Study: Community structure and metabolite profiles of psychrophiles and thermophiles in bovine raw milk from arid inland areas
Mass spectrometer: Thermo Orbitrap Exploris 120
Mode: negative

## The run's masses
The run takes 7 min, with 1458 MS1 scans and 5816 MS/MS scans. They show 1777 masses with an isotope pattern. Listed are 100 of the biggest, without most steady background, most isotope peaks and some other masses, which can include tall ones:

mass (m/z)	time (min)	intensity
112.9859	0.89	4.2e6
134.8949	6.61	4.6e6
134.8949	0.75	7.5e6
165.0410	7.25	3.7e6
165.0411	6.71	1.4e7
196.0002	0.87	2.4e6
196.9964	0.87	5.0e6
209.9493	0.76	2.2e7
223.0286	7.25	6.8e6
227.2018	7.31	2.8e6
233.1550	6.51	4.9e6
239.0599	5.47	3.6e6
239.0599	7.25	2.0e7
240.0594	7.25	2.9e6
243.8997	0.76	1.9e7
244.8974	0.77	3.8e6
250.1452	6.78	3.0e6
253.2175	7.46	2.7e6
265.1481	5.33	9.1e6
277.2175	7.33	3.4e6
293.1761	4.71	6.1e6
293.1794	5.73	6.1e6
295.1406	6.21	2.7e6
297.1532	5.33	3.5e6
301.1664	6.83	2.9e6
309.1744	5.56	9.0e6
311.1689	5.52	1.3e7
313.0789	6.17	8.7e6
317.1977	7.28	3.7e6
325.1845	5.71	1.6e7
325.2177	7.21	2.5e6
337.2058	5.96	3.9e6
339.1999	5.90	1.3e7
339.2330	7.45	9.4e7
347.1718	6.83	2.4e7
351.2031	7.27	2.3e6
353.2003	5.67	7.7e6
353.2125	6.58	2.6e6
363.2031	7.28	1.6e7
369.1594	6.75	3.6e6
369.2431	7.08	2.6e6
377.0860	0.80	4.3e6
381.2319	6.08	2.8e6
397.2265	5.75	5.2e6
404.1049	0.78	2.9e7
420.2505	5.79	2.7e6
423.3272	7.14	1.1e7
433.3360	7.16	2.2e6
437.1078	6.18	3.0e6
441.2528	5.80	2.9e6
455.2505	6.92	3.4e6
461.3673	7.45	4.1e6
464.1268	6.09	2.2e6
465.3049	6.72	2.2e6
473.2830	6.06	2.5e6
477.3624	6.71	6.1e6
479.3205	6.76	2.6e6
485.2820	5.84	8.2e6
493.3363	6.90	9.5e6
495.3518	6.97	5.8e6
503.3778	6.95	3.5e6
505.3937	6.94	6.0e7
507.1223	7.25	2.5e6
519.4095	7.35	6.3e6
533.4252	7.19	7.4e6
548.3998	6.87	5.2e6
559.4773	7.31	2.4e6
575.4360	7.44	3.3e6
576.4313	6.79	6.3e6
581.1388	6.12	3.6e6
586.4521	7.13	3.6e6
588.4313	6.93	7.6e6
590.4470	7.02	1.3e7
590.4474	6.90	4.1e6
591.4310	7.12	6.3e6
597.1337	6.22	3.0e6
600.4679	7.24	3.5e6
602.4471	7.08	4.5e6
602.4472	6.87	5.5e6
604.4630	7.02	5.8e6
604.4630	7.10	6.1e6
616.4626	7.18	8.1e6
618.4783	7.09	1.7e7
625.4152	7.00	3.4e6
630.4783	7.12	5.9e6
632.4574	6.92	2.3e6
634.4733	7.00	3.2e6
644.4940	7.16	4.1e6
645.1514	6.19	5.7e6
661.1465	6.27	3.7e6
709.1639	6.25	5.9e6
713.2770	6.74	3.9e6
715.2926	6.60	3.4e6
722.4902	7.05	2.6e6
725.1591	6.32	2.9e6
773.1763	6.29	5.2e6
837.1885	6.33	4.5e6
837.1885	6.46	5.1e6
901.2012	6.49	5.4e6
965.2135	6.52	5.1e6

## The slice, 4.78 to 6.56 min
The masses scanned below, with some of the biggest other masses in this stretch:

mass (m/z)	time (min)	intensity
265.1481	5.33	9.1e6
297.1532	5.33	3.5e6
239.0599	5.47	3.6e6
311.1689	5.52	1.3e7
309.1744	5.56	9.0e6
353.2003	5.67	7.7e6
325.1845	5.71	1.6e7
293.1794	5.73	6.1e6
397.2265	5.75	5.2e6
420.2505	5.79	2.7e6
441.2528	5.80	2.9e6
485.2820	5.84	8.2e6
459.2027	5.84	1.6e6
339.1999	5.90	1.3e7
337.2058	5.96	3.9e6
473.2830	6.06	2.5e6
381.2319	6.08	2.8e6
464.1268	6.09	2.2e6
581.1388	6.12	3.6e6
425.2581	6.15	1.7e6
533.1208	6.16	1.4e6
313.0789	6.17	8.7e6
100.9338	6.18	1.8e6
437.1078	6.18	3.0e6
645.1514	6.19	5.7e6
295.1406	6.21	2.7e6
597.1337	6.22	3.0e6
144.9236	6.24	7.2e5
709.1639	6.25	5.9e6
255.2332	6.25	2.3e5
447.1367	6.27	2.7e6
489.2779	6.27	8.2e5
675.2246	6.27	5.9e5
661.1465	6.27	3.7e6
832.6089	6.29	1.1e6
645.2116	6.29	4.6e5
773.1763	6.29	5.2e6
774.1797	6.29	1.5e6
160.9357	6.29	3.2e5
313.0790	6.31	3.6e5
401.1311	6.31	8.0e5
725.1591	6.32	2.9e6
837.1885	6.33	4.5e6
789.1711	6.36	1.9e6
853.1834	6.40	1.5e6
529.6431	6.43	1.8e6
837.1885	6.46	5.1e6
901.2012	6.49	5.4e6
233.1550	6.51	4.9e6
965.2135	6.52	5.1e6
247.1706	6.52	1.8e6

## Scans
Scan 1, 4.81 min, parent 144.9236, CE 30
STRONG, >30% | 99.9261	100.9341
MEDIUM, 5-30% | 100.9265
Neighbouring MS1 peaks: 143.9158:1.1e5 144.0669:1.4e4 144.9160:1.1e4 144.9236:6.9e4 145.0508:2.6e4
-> Likely inorganic or metal-containing ion. This scan alone may not settle the call. Confidence 0.78.

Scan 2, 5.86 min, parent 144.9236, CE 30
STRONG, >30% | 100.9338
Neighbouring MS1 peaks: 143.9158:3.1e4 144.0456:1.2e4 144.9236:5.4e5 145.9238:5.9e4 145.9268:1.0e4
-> Likely inorganic or metal-containing ion. This scan alone may not settle the call. Confidence 0.78.

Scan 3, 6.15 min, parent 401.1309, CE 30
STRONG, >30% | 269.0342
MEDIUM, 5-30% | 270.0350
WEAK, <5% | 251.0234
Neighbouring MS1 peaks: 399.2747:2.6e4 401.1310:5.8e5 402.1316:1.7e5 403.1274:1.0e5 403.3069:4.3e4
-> Tentative formulas, best first: C17H26N2O5PS-, score 0.76. Top candidate: [M-H]- of C17H27N2O5PS. Under C17H26N2O5PS-: fragment formulas: 269.0342 C10H10N2O5P-, 251.0234 C10H8N2O4P-.

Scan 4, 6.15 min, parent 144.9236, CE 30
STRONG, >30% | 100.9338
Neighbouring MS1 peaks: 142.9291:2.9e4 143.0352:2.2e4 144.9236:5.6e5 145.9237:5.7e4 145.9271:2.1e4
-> Likely inorganic or metal-containing ion. This scan alone may not settle the call. Confidence 0.78.

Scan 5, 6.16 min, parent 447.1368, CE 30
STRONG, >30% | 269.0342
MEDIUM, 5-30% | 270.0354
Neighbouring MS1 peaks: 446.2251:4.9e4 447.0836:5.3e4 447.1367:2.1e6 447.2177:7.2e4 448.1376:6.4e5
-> Tentative formulas, best first: C16H23N4O11-, score 0.20.

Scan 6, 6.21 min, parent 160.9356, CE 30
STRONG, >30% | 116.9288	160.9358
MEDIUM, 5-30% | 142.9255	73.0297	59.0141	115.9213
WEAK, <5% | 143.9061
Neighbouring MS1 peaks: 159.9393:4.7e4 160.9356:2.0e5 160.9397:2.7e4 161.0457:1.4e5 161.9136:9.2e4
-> Likely inorganic or metal-containing ion. Confidence 0.80.

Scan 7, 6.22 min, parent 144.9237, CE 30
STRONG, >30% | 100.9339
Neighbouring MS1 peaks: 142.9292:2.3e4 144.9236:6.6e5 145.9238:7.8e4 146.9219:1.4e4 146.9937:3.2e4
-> Likely inorganic or metal-containing ion. This scan alone may not settle the call. Confidence 0.78.

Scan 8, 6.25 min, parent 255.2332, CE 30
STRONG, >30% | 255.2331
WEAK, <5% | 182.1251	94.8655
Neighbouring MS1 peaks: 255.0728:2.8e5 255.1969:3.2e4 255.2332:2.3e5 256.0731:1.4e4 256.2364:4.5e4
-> Best ion formula, uncertain: C16H31O2-. This scan alone may not settle the call. The spectrum may be mixed.

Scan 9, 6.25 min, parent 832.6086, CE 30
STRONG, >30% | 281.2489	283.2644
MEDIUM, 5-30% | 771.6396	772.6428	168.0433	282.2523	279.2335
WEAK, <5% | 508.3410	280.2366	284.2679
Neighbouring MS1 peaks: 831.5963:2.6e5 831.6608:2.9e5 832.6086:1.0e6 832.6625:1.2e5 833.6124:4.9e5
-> Lipid PC 36:1 (C44H86NO8P, [M+HCOO]-); chains and positions are not fixed. Confidence 0.98.
Assigned peaks: 168.0433: C4H11NO4P-; 279.2335: C18H31O2-; 281.2489: C18H33O2-; 283.2644: C18H35O2-; 508.3410: C25H51NO7P-

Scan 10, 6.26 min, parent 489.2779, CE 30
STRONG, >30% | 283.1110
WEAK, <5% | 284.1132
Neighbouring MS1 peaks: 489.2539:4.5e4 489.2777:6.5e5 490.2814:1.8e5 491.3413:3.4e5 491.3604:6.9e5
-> Ion C28H42O5P-, likely [M-H]- of C28H43O5P; structure open. Confidence 0.78.
Assigned peaks: 283.1110: C14H20O4P-

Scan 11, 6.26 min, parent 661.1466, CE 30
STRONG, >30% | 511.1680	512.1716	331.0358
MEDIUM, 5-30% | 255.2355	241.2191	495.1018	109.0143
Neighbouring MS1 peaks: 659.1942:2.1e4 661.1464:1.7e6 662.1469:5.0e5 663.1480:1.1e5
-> Tentative formulas, best first: C27H33O17S-, score 0.12.

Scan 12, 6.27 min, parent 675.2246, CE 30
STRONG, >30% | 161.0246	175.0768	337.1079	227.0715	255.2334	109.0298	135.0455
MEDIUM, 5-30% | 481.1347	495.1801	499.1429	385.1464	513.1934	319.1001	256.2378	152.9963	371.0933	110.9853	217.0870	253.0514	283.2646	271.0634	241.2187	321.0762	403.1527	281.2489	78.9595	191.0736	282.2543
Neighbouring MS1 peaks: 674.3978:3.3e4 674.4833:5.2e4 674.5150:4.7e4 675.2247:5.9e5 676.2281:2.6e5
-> Best ion formula, uncertain: C40H35O10-. Confidence 0.85.
Assigned peaks: 109.0298: C6H5O2-; 135.0455: C8H7O2-; 161.0246: C9H5O3-; 175.0768: C11H11O2-; 217.0870: C13H13O3-; 227.0715: C14H11O3-; 253.0514: C15H9O4-; 321.0762: C19H13O5-; 337.1079: C20H17O5-; 371.0933: C23H15O5-; 385.1464: C25H21O4-; 495.1801: C31H27O6- (C9H8O4 lost); 499.1429: C29H23O8- (C11H12O2 lost); 513.1934: C31H29O7- (C9H6O3 lost)

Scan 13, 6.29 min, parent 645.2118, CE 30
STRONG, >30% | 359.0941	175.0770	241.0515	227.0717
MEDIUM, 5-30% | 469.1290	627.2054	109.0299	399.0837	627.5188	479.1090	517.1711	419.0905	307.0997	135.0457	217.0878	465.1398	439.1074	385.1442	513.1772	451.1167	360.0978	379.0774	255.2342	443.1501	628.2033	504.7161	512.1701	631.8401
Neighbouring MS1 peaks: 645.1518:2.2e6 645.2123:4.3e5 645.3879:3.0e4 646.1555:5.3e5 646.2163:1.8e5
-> Ion C39H33O9-, likely [M-H]- of C39H34O9; structure open. Confidence 0.84. The spectrum may be mixed.
Assigned peaks: 109.0299: C6H5O2-; 135.0457: C8H7O2-; 175.0770: C11H11O2-; 217.0878: C13H13O3-; 227.0717: C14H11O3-; 241.0515: C14H9O4-; 307.0997: C19H15O4-; 359.0941: C22H15O5-; 385.1442: C25H21O4-; 443.1501: C27H23O6-; 469.1290: C28H21O7- (C11H12O2 lost); 627.2054: C39H31O8- (H2O lost)
Structure candidates for C39H34O9 [M-H]-, most likely first: 32% CC1=CC(c2c(O)cc(-c3cc4ccc(O)cc4o3)cc2O)C(C(=O)c2ccc3c(c2O)C=CC(C)(C)O3)C(c2ccc(O)cc2O)C1; 5% CC1=CC(c2c(O)cc(-c3cc4ccc(O)cc4o3)cc2O)C(C(=O)c2cc3c(cc2O)C=CC(C)(C)O3)C(c2ccc(O)cc2O)C1; 63% something else

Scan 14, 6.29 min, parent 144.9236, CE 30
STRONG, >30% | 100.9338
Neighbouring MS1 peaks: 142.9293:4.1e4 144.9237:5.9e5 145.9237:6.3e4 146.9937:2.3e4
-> Likely inorganic or metal-containing ion. This scan alone may not settle the call. Confidence 0.78.

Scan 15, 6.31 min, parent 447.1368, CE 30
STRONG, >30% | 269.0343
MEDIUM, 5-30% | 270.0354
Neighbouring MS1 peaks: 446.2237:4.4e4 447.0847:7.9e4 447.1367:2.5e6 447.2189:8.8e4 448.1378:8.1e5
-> Tentative formulas, best first: C20H23N4O6S-, score 0.10.

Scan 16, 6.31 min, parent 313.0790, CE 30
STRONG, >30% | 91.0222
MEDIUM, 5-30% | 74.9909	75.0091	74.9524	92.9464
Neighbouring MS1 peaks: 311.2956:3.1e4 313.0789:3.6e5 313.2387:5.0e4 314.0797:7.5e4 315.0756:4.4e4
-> Tentative formulas, best first: C11H21O6S2-, score 0.84. Top candidate: [M-H]- of C11H22O6S2. Under C11H21O6S2-: peaks explained: 91.0222 C3H7OS-, 75.0091 C2H3O3-, 74.9909 C2H3OS-.

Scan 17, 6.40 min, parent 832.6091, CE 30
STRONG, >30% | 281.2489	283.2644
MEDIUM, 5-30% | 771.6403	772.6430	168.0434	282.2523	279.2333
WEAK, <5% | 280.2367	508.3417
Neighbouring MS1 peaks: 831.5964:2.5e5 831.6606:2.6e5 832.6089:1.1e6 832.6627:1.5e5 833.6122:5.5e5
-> Lipid PC 36:1 (C44H86NO8P, [M+HCOO]-); chains and positions are not fixed. Confidence 0.98.
Assigned peaks: 168.0434: C4H11NO4P-; 279.2333: C18H31O2-; 281.2489: C18H33O2-; 283.2644: C18H35O2-; 508.3417: C25H51NO7P-

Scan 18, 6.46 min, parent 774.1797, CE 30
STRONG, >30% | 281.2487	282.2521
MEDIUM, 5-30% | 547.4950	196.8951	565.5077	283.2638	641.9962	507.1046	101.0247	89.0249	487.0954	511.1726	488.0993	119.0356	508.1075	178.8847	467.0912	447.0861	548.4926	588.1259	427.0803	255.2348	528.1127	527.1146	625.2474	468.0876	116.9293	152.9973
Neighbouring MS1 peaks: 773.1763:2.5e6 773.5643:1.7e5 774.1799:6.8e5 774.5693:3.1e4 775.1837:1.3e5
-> Unassigned.

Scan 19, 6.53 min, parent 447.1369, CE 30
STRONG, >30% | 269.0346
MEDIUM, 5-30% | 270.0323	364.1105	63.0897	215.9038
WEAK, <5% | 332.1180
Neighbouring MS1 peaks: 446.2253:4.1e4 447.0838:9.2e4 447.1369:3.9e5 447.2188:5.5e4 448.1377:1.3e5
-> Tentative formulas, best first: C25H20FN2O5-, score 0.15.

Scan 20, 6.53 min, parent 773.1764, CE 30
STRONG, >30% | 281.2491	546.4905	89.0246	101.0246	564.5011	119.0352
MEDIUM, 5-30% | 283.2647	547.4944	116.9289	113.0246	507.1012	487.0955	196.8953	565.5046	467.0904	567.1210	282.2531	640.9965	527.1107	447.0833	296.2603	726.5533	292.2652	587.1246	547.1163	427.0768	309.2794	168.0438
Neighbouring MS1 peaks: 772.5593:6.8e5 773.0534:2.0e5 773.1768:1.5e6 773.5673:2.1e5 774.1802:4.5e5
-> No annotation.

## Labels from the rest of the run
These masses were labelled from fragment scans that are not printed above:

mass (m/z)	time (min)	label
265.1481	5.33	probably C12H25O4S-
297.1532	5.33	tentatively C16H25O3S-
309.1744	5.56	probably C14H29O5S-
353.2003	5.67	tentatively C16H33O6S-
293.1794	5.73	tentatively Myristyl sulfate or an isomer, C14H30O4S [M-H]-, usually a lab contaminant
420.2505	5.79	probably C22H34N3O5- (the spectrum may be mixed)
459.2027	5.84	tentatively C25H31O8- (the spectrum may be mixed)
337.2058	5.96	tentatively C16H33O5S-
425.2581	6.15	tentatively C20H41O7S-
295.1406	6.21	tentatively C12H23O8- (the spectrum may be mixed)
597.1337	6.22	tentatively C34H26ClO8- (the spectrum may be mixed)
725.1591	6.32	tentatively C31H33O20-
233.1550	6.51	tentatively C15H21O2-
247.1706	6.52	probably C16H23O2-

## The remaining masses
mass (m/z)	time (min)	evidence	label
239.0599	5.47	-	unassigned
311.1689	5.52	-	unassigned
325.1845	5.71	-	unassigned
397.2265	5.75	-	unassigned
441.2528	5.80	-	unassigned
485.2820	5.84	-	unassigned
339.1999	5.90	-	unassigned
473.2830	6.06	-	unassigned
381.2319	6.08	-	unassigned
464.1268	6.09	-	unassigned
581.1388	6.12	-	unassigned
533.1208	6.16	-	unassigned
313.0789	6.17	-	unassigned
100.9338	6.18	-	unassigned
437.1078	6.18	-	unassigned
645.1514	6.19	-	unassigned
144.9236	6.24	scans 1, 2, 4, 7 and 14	probably an inorganic or metal-containing ion
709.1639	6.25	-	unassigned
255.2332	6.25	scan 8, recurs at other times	tentatively C16H31O2- (the spectrum may be mixed) (perhaps background, or a peak's tail)
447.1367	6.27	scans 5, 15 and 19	unassigned
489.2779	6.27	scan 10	probably C28H43O5P [M-H]-
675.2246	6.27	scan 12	tentatively C40H35O10-
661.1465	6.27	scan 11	unassigned
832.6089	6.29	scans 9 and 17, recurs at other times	PC 36:1, C44H86NO8P [M+HCOO]- (perhaps background, or a peak's tail)
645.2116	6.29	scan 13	probably C39H34O9 [M-H]- (the spectrum may be mixed)
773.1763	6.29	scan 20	unassigned
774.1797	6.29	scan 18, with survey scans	probably an isotope peak of 773.1763
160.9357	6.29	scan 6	probably an inorganic or metal-containing ion
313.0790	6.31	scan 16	unassigned
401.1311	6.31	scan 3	unassigned
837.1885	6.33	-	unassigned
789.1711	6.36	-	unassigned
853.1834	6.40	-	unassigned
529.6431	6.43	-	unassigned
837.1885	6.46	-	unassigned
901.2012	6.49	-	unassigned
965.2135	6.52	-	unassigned